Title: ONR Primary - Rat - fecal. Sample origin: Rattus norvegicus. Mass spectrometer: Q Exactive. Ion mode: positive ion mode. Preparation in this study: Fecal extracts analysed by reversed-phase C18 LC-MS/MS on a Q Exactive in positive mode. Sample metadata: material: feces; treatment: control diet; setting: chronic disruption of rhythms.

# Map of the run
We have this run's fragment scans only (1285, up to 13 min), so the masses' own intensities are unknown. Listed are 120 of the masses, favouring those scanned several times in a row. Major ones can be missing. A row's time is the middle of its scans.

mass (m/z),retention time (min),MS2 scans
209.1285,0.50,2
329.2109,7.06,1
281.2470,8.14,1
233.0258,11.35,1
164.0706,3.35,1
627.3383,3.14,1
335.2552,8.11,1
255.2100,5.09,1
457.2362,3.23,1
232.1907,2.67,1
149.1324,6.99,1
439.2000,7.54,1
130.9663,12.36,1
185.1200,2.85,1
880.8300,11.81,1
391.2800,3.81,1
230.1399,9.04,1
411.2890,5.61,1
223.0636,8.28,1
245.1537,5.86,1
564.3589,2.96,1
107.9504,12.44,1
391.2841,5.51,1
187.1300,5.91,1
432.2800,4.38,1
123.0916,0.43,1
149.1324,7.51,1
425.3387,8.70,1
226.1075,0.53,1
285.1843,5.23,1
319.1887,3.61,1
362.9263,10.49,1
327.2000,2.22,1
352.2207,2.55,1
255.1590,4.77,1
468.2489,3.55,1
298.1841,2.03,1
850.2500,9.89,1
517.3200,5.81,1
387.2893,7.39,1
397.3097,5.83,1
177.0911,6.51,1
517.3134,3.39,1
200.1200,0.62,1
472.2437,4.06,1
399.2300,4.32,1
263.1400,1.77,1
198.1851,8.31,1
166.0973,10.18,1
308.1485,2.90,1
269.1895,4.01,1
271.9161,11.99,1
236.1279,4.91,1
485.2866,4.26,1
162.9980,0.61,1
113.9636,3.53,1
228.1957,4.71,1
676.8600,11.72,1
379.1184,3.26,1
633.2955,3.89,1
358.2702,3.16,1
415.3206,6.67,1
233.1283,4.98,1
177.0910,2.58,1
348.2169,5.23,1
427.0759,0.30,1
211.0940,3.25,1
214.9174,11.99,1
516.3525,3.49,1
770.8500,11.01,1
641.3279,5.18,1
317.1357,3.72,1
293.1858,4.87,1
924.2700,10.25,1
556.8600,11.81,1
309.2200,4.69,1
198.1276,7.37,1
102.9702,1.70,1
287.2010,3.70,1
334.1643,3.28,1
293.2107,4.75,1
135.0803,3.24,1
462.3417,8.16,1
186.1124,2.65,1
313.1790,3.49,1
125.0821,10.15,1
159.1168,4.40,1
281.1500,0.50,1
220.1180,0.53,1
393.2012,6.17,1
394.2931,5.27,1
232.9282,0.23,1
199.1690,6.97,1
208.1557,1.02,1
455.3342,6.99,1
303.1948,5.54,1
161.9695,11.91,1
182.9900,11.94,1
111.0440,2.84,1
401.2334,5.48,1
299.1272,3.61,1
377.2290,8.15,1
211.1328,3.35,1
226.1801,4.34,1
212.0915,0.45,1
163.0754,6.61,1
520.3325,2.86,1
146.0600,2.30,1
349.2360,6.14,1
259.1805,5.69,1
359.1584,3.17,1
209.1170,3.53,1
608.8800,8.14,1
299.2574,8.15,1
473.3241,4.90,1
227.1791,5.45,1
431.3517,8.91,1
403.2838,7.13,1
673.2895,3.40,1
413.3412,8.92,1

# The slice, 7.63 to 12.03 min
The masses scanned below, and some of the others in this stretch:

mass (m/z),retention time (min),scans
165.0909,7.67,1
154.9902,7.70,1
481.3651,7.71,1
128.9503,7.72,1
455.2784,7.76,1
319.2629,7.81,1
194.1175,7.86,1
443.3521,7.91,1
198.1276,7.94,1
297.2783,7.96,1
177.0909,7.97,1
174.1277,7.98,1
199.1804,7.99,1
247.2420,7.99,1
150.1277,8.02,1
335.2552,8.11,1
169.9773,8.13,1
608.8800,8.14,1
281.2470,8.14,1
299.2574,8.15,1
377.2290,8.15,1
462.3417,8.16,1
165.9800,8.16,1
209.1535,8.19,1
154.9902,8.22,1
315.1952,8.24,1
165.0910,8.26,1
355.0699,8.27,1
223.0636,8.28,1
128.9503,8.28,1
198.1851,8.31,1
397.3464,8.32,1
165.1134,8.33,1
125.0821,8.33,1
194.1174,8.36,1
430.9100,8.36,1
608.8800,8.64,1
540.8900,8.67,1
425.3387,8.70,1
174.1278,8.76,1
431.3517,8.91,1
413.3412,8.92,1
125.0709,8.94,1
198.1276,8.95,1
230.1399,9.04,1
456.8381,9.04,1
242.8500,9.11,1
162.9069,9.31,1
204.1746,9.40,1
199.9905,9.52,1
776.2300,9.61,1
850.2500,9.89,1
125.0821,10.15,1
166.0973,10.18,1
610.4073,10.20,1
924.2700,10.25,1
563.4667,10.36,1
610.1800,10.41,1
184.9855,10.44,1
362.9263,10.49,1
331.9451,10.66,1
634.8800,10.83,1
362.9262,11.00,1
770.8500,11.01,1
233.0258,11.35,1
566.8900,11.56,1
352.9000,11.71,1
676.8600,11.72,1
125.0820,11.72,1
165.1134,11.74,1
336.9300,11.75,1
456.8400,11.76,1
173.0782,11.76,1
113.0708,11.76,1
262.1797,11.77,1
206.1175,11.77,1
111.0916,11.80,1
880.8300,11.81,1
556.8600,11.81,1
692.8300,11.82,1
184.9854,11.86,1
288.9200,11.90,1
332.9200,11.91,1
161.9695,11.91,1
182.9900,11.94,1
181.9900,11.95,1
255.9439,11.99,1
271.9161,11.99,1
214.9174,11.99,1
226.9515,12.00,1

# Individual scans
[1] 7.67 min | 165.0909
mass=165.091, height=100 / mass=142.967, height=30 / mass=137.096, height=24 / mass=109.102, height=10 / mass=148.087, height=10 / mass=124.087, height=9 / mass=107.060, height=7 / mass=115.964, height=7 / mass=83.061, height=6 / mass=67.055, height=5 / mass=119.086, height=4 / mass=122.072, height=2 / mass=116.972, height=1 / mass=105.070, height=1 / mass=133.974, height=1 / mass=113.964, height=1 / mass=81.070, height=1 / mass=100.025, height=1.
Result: Composition C10H13O2+; not identified further.

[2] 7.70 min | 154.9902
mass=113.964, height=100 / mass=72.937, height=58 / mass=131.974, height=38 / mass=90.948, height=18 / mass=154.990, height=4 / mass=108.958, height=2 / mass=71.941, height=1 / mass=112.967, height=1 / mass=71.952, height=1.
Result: Likely inorganic or metal-containing ion. Confidence 0.80.

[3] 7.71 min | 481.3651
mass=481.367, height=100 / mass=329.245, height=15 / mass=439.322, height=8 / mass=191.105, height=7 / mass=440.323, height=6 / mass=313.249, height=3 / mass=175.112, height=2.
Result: Best ion formula, uncertain: C30H50NaO3+. Confidence 0.60.
Peak assignments: 175.112: C12H15O+; 191.105: C10H16NaO2+; 329.245: C20H34NaO2+; 481.367: precursor

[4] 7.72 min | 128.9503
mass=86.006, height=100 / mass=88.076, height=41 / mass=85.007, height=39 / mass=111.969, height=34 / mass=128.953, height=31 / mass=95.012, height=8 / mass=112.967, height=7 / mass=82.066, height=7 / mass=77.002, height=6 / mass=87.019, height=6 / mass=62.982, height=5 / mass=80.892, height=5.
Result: Formula: undetermined. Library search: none.

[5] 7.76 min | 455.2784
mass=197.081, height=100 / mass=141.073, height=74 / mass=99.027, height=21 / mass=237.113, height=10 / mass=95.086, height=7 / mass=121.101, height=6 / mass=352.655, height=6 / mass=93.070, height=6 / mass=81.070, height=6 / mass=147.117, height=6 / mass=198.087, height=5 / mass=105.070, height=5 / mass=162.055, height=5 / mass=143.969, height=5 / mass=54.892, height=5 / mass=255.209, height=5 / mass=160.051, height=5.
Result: Small ions: 147.117 C11H15+, 121.101 C9H13+, 105.070 C8H9+, 95.086 C7H11+, 93.070 C7H9+, 81.070 C6H9+. Formula: undetermined. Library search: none.

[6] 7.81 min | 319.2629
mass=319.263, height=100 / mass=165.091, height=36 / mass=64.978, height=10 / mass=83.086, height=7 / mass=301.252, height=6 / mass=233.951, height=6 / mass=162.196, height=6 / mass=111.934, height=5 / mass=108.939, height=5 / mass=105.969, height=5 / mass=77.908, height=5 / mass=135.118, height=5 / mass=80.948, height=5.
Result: C21H35O2+; most likely C21H34O2 as [M+H]+. No structure assigned. Confidence 0.77.
Candidates for C21H34O2 [M+H]+, with the chance of each: 3alpha-hydroxy-5alpha-pregnan-20-one, CC(=O)C1CCC2C3CCC4CC(O)CCC4(C)C3CCC12C 0.12; CCCC(C)CCCC1(C)CCc2c(C)c(O)c(C)c(C)c2O1 0.07; 2,5,7,8-tetramethyl-2-octyl-3,4-dihydrochromen-6-ol, CCCCCCCCC1(C)CCc2c(C)c(O)c(C)c(C)c2O1 0.06; other 0.75
Peak assignments: 83.086: C6H11+; 135.118: C10H15+; 165.091: C10H13O2+; 301.252: C21H33O+; 319.263: precursor

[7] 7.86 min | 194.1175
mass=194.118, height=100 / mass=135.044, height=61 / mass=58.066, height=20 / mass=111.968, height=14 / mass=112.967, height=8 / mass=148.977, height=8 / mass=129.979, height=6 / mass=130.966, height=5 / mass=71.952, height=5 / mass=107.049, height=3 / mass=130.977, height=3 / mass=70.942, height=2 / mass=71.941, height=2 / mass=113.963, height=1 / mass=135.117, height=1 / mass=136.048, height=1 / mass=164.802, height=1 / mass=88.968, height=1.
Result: C11H16NO2+; most likely C11H16NO2 as [M]+. No structure assigned. Confidence 0.75.
Candidates for C11H16NO2 [M]+, with the chance of each: (4-carboxyphenyl)methyl-trimethylazanium, C[N+](C)(C)Cc1ccc(C(=O)O)cc1 0.53; other 0.47
Peak assignments: 58.066: C3H8N+; 107.049: C7H7O+; 135.044: C8H7O2+; 194.118: precursor

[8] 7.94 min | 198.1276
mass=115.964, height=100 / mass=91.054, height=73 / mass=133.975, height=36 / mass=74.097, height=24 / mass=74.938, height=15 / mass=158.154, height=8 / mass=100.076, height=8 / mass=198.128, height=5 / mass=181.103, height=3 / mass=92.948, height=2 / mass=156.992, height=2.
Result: Composition C14H16N+; not identified further. Some main peaks are unassigned, so the spectrum may be mixed.

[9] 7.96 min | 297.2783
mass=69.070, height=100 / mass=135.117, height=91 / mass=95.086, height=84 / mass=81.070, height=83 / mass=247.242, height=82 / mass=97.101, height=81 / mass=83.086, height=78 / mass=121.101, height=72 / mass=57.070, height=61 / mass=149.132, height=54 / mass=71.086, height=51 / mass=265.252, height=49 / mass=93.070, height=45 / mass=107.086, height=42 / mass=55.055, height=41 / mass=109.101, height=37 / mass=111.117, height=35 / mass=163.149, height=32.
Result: Tentatively the lipid FA 18:1 methyl ester (C19H36O2, [M+H]+). Confidence 0.65.
Peak assignments: 55.055: C4H7+; 57.070: C4H9+; 69.070: C5H9+; 71.086: C5H11+; 81.070: C6H9+; 83.086: C6H11+; 93.070: C7H9+; 95.086: C7H11+; 97.101: C7H13+; 107.086: C8H11+; 109.101: C8H13+; 111.117: C8H15+; 121.101: C9H13+; 135.117: C10H15+; 149.132: C11H17+; 163.149: C12H19+; 247.242: C18H31+; 265.252: C18H33O+

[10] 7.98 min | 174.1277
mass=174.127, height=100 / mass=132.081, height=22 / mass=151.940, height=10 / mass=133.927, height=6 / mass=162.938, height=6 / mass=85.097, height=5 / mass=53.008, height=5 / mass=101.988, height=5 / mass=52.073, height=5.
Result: C12H16N+; most likely C12H15N as [M+H]+. No structure assigned.

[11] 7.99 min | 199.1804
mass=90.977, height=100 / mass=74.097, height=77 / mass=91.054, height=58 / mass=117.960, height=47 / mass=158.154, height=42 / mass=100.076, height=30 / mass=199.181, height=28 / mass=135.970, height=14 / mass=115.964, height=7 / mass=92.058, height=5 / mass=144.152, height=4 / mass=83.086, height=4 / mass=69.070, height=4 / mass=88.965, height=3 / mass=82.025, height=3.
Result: Best ion formula, uncertain: C11H23N2O+. Confidence 0.61. Likely class: Organic carbonic acids and derivatives.
Peak assignments: 74.097: C4H12N+; 91.054: C7H7+; 100.076: C5H10NO+; 158.154: C9H20NO+; 199.181: precursor

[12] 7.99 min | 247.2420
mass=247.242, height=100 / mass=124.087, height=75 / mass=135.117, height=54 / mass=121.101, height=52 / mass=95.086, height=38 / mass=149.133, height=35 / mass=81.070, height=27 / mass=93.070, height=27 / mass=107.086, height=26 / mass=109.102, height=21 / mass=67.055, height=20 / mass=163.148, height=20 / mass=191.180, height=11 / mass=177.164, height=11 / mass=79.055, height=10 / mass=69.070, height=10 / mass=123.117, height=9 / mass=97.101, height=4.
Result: Composition C18H31+; not identified further. Confidence 1.00.
Peak assignments: 67.055: C5H7+; 69.070: C5H9+; 79.055: C6H7+; 81.070: C6H9+; 93.070: C7H9+; 95.086: C7H11+; 97.101: C7H13+; 107.086: C8H11+; 109.102: C8H13+; 121.101: C9H13+; 123.117: C9H15+; 135.117: C10H15+; 149.133: C11H17+; 163.148: C12H19+; 177.164: C13H21+; 191.180: C14H23+; 247.242: precursor

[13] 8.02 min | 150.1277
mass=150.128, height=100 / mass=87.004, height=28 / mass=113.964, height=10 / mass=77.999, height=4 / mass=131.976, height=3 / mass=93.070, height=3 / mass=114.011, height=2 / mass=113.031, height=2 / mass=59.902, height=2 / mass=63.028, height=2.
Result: Best ion formula, uncertain: C10H16N+.

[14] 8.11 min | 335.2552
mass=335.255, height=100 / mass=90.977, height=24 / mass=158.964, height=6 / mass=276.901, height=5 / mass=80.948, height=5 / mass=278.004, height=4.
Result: Composition C19H36NaO3+; not identified further. This ion alone may not settle the call.

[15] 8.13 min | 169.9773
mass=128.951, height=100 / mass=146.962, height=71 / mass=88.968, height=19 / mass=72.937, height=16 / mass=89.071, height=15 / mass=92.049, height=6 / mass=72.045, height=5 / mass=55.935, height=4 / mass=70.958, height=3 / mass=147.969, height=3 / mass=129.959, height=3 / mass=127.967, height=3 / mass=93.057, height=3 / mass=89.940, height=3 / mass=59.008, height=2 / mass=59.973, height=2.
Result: Likely inorganic or metal-containing ion. Confidence 0.80.

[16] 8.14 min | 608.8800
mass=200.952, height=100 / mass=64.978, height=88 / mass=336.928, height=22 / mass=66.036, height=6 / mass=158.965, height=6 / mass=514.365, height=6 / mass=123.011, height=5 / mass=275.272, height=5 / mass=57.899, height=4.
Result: Likely inorganic or metal-containing ion. Confidence 0.80.

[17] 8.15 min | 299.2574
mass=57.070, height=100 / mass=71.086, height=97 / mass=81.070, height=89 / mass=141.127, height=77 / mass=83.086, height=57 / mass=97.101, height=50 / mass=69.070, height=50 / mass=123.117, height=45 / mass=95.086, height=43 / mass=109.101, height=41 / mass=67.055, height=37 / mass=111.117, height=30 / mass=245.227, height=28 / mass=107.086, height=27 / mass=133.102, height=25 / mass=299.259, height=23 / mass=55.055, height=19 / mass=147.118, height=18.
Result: C18H35O3+; most likely C18H34O3 as [M+H]+. No structure assigned. Confidence 0.83. Likely class: Fatty Acyls.
Peak assignments: 55.055: C4H7+; 57.070: C4H9+; 67.055: C5H7+; 69.070: C5H9+; 71.086: C5H11+; 81.070: C6H9+; 83.086: C6H11+; 95.086: C7H11+; 97.101: C7H13+; 107.086: C8H11+; 109.101: C8H13+; 111.117: C8H15+; 123.117: C9H15+; 133.102: C10H13+; 141.127: C9H17O+; 147.118: C11H15+; 245.227: C18H29+; 299.259: precursor

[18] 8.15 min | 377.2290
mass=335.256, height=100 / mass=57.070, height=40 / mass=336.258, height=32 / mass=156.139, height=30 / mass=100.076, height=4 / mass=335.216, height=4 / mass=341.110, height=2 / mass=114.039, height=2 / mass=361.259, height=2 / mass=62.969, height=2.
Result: Small ions: 156.139 C9H18NO+, 57.070 C4H9+. Formula: undetermined. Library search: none.

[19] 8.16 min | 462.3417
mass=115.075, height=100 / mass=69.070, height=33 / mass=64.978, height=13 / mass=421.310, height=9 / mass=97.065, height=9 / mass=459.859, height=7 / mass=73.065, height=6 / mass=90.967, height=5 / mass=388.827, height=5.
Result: Best ion formula, uncertain: C24H48NO7+. Confidence 0.54.
Peak assignments: 69.070: C5H9+; 73.065: C4H9O+; 97.065: C6H9O+; 115.075: C6H11O2+

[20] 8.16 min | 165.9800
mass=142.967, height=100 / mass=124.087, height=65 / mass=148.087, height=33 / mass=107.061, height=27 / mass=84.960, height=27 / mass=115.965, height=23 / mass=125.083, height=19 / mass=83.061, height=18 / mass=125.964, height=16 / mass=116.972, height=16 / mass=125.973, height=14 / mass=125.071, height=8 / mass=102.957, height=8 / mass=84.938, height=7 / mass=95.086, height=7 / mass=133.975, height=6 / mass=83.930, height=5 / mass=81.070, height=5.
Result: Likely inorganic or metal-containing ion. This scan alone may not settle the call. Confidence 0.78.

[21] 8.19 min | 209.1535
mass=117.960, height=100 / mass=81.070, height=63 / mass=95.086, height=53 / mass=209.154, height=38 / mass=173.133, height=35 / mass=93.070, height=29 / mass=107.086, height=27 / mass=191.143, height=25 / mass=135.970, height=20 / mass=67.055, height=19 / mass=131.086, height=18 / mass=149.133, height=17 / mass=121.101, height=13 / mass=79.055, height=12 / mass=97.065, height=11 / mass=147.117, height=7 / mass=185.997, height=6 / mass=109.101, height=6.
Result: Composition C13H21O2+; not identified further. Confidence 1.00.
Peak assignments: 67.055: C5H7+; 79.055: C6H7+; 81.070: C6H9+; 93.070: C7H9+; 95.086: C7H11+; 97.065: C6H9O+; 107.086: C8H11+; 109.101: C8H13+; 121.101: C9H13+; 131.086: C10H11+; 147.117: C11H15+; 149.133: C11H17+; 173.133: C13H17+; 191.143: C13H19O+; 209.154: precursor

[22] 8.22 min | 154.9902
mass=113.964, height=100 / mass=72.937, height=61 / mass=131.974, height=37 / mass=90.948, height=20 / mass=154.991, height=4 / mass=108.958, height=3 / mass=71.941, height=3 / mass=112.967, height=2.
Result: Likely inorganic or metal-containing ion. Confidence 0.80.

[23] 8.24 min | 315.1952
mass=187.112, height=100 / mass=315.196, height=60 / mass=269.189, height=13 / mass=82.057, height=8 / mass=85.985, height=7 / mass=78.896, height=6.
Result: Tentatively CC(C)c1ccc2c(c1)C(=O)CC1C(C)(C(=O)O)CCCC21C (C20H26O3, [M+H]+). Confidence 0.58. Likely class: Prenol lipids.
Candidates for C20H26O3 [M+H]+, with the chance of each: CC(C)c1ccc2c(c1)C(=O)CC1C(C)(C(=O)O)CCCC21C 0.58; CCc1c(C)ccc2c1C(=O)CC1C(C)(C(=O)O)CCCC21C 0.04; other 0.38
Peak assignments: 187.112: C13H15O+; 315.196: precursor

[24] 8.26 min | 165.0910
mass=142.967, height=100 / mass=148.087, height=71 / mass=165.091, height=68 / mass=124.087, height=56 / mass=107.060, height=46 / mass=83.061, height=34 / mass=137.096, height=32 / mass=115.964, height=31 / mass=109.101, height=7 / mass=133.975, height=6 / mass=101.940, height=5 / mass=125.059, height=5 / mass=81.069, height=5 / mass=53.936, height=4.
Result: C10H13O2+; most likely C10H12O2 as [M+H]+. No structure assigned.

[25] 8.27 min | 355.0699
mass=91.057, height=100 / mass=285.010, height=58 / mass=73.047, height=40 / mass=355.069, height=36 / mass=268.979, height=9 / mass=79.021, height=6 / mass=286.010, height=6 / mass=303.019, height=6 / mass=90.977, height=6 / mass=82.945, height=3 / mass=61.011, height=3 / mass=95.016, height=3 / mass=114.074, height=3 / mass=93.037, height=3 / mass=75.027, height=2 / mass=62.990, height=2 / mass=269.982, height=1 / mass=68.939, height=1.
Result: Likely siloxane background ion. Confidence 0.95.

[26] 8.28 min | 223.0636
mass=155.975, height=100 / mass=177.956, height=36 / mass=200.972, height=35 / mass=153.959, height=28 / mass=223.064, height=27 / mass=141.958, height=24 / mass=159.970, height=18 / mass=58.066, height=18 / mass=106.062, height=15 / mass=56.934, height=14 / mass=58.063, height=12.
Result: Likely inorganic or metal-containing ion. Confidence 0.80.

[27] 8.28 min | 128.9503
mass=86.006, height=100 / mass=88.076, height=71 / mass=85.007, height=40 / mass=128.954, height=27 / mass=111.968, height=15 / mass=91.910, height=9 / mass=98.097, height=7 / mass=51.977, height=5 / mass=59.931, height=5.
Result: Best ion formula, uncertain: C2H3Cl2O2+. Some main peaks are unassigned, so the spectrum may be mixed.

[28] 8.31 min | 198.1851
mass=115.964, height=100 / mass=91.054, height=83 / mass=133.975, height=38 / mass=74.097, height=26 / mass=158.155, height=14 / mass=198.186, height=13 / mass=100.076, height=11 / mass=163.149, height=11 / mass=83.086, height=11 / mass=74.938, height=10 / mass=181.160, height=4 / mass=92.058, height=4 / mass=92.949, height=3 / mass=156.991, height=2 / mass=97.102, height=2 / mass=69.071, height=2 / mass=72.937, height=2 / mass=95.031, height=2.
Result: Composition C12H24NO+; not identified further. This scan alone may not settle the call. Confidence 0.97.
Peak assignments: 74.097: C4H12N+; 83.086: C6H11+; 91.054: C7H7+; 100.076: C5H10NO+; 158.155: C9H20NO+; 163.149: C12H19+; 181.160: C12H21O+; 198.186: precursor

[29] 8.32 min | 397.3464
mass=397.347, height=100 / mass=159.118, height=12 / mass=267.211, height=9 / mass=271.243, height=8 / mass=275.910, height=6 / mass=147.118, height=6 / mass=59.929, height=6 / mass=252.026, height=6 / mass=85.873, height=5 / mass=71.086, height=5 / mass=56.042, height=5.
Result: Best ion formula, uncertain: C28H45O+. Confidence 0.82.
Candidates for C28H44O [M+H]+, with the chance of each: Lichesterol, CC(C)C(C)C=CC(C)C1CCC2C3=C(CCC21C)C1(C)CCC(O)CC1=CC3 0.40; C=C(C=CC(C)C1CCC2C3CC=C4CC(O)CCC4(C)C3CCC12C)C(C)C 0.09; C=C(C)C(C=CCC1CCC2C3CC=C4CC(O)CCC4(C)C3CCC12C)CC 0.04; other 0.47
Peak assignments: 71.086: C5H11+; 147.118: C11H15+; 159.118: C12H15+; 267.211: C20H27+; 271.243: C20H31+; 397.347: precursor

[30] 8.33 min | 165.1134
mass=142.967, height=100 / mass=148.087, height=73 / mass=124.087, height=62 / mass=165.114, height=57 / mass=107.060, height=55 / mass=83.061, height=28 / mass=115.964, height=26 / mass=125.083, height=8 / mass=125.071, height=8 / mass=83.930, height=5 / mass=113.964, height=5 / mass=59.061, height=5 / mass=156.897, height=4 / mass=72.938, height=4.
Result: Best ion formula, uncertain: C8H13N4+. Confidence 0.80.
Peak assignments: 59.061: C2H7N2+; 83.061: C4H7N2+; 107.060: C6H7N2+; 124.087: C6H10N3+; 125.083: C5H9N4+; 148.087: C8H10N3+; 165.114: precursor

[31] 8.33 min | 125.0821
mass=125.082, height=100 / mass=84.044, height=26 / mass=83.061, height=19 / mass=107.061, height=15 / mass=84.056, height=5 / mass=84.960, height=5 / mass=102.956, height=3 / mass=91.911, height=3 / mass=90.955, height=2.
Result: Best ion formula, uncertain: C5H9N4+.

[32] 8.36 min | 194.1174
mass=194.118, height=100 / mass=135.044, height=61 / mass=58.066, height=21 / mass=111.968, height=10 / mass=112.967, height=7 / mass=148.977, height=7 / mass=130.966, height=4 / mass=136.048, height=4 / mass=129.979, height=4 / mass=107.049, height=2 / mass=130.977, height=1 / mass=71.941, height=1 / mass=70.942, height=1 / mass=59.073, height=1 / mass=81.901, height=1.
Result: C11H16NO2+; most likely C11H16NO2 as [M]+. No structure assigned. Confidence 0.74.
Candidates for C11H16NO2 [M]+, with the chance of each: (4-carboxyphenyl)methyl-trimethylazanium, C[N+](C)(C)Cc1ccc(C(=O)O)cc1 0.53; other 0.47
Peak assignments: 58.066: C3H8N+; 135.044: C8H7O2+; 194.118: precursor

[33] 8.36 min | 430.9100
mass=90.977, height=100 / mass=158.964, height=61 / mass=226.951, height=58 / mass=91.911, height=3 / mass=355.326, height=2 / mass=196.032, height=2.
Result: Likely salt cluster ion. Confidence 0.80.

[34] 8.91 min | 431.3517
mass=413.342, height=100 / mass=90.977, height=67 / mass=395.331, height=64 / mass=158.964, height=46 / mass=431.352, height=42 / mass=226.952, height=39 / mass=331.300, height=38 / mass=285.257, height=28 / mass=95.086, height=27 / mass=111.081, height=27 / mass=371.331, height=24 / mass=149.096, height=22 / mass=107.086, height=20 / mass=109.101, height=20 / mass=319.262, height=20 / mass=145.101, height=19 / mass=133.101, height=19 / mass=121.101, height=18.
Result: Composition C28H47O3+; not identified further. Confidence 1.00. Likely class: Steroids and steroid derivatives.
Peak assignments: 95.086: C7H11+; 107.086: C8H11+; 109.101: C8H13+; 111.081: C7H11O+; 121.101: C9H13+; 133.101: C10H13+; 145.101: C11H13+; 149.096: C10H13O+; 285.257: C21H33+; 319.262: C21H35O2+; 331.300: C23H39O+; 371.331: C26H43O+; 395.331: C28H43O+; 413.342: C28H45O2+; 431.352: precursor

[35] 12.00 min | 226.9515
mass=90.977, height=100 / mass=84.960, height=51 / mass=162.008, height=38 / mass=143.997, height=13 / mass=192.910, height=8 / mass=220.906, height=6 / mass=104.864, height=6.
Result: Likely salt cluster ion. Confidence 0.80.

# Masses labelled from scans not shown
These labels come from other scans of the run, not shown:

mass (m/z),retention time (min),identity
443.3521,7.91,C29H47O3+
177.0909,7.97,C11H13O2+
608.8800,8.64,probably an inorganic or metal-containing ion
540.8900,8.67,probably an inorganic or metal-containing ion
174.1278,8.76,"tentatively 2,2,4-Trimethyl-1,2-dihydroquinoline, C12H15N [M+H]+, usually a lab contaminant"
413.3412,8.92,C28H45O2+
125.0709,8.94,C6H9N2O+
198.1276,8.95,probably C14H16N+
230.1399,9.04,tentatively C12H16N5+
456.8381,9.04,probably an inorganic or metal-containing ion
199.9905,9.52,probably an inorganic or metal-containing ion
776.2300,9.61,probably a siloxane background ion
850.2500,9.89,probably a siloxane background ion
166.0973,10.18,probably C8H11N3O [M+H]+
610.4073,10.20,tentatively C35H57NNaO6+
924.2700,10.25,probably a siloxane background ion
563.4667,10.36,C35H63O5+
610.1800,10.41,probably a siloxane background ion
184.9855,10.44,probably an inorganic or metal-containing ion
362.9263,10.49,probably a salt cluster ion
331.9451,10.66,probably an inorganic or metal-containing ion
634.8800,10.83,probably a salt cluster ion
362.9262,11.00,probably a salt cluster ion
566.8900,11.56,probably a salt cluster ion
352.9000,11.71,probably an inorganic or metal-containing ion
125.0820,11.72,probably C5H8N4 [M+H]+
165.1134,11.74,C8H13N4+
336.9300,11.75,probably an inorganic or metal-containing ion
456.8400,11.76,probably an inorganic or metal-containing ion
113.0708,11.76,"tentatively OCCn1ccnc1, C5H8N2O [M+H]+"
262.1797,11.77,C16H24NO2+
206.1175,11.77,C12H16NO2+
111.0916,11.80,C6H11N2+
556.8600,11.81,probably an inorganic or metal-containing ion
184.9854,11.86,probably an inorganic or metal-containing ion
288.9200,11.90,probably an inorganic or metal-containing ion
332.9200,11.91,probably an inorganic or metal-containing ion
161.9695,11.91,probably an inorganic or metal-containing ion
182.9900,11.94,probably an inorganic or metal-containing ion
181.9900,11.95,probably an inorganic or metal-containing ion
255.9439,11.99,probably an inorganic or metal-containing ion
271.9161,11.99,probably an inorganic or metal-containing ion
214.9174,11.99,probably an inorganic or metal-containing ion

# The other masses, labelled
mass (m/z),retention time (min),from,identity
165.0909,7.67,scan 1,probably C10H13O2+
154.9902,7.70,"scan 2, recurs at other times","probably an inorganic or metal-containing ion (perhaps background, or a peak's tail)"
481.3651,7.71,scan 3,tentatively C30H50NaO3+
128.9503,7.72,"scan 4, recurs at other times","unlabelled (perhaps background, or a peak's tail)"
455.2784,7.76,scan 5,unlabelled
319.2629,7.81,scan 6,probably C21H34O2 [M+H]+
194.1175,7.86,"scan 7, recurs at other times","probably C11H16NO2 [M]+ (perhaps background, or a peak's tail)"
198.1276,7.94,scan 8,probably C14H16N+ (the spectrum may be mixed)
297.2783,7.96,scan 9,"tentatively FA 18:1 methyl ester, C19H36O2 [M+H]+"
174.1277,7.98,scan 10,probably C12H15N [M+H]+
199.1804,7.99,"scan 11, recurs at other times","tentatively C11H23N2O+ (perhaps background, or a peak's tail)"
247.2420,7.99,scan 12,C18H31+
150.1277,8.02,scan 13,tentatively C10H16N+
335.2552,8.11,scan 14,probably C19H36NaO3+
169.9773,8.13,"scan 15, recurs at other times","probably an inorganic or metal-containing ion (perhaps background, or a peak's tail)"
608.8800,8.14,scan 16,probably an inorganic or metal-containing ion
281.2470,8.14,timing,probably [M+H-H2O]+ of the molecule that gives 299.2574 (C18H34O3)
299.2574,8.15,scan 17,probably C18H34O3 [M+H]+
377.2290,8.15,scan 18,unlabelled
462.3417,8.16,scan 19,tentatively C24H48NO7+
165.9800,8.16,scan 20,probably an inorganic or metal-containing ion
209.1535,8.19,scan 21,C13H21O2+
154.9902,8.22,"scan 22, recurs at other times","probably an inorganic or metal-containing ion (perhaps background, or a peak's tail)"
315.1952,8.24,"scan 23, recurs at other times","tentatively CC(C)c1ccc2c(c1)C(=O)CC1C(C)(C(=O)O)CCCC21C, C20H26O3 [M+H]+ (perhaps background, or a peak's tail)"
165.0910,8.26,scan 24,probably C10H12O2 [M+H]+
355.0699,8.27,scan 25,probably a siloxane background ion
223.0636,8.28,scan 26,probably an inorganic or metal-containing ion
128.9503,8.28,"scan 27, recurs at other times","tentatively C2H3Cl2O2+ (the spectrum may be mixed) (perhaps background, or a peak's tail)"
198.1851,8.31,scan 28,probably C12H24NO+
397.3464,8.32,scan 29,tentatively C28H45O+
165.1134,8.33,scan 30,tentatively C8H13N4+
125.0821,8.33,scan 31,tentatively C5H9N4+
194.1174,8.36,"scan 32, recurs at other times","probably C11H16NO2 [M]+ (perhaps background, or a peak's tail)"
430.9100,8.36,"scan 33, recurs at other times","probably a salt cluster ion (perhaps background, or a peak's tail)"
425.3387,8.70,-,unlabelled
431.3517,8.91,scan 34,C28H47O3+
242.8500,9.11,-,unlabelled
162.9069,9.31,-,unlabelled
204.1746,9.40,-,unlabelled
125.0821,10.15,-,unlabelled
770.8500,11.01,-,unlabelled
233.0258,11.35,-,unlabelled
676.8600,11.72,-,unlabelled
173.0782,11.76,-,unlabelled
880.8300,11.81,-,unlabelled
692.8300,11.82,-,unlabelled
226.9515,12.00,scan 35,probably a salt cluster ion

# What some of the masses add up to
- At 8.15 min, 2 masses probably come from one molecule, C18H34O3: 299.2574 [M+H]+ and 281.2470 [M+H-H2O]+.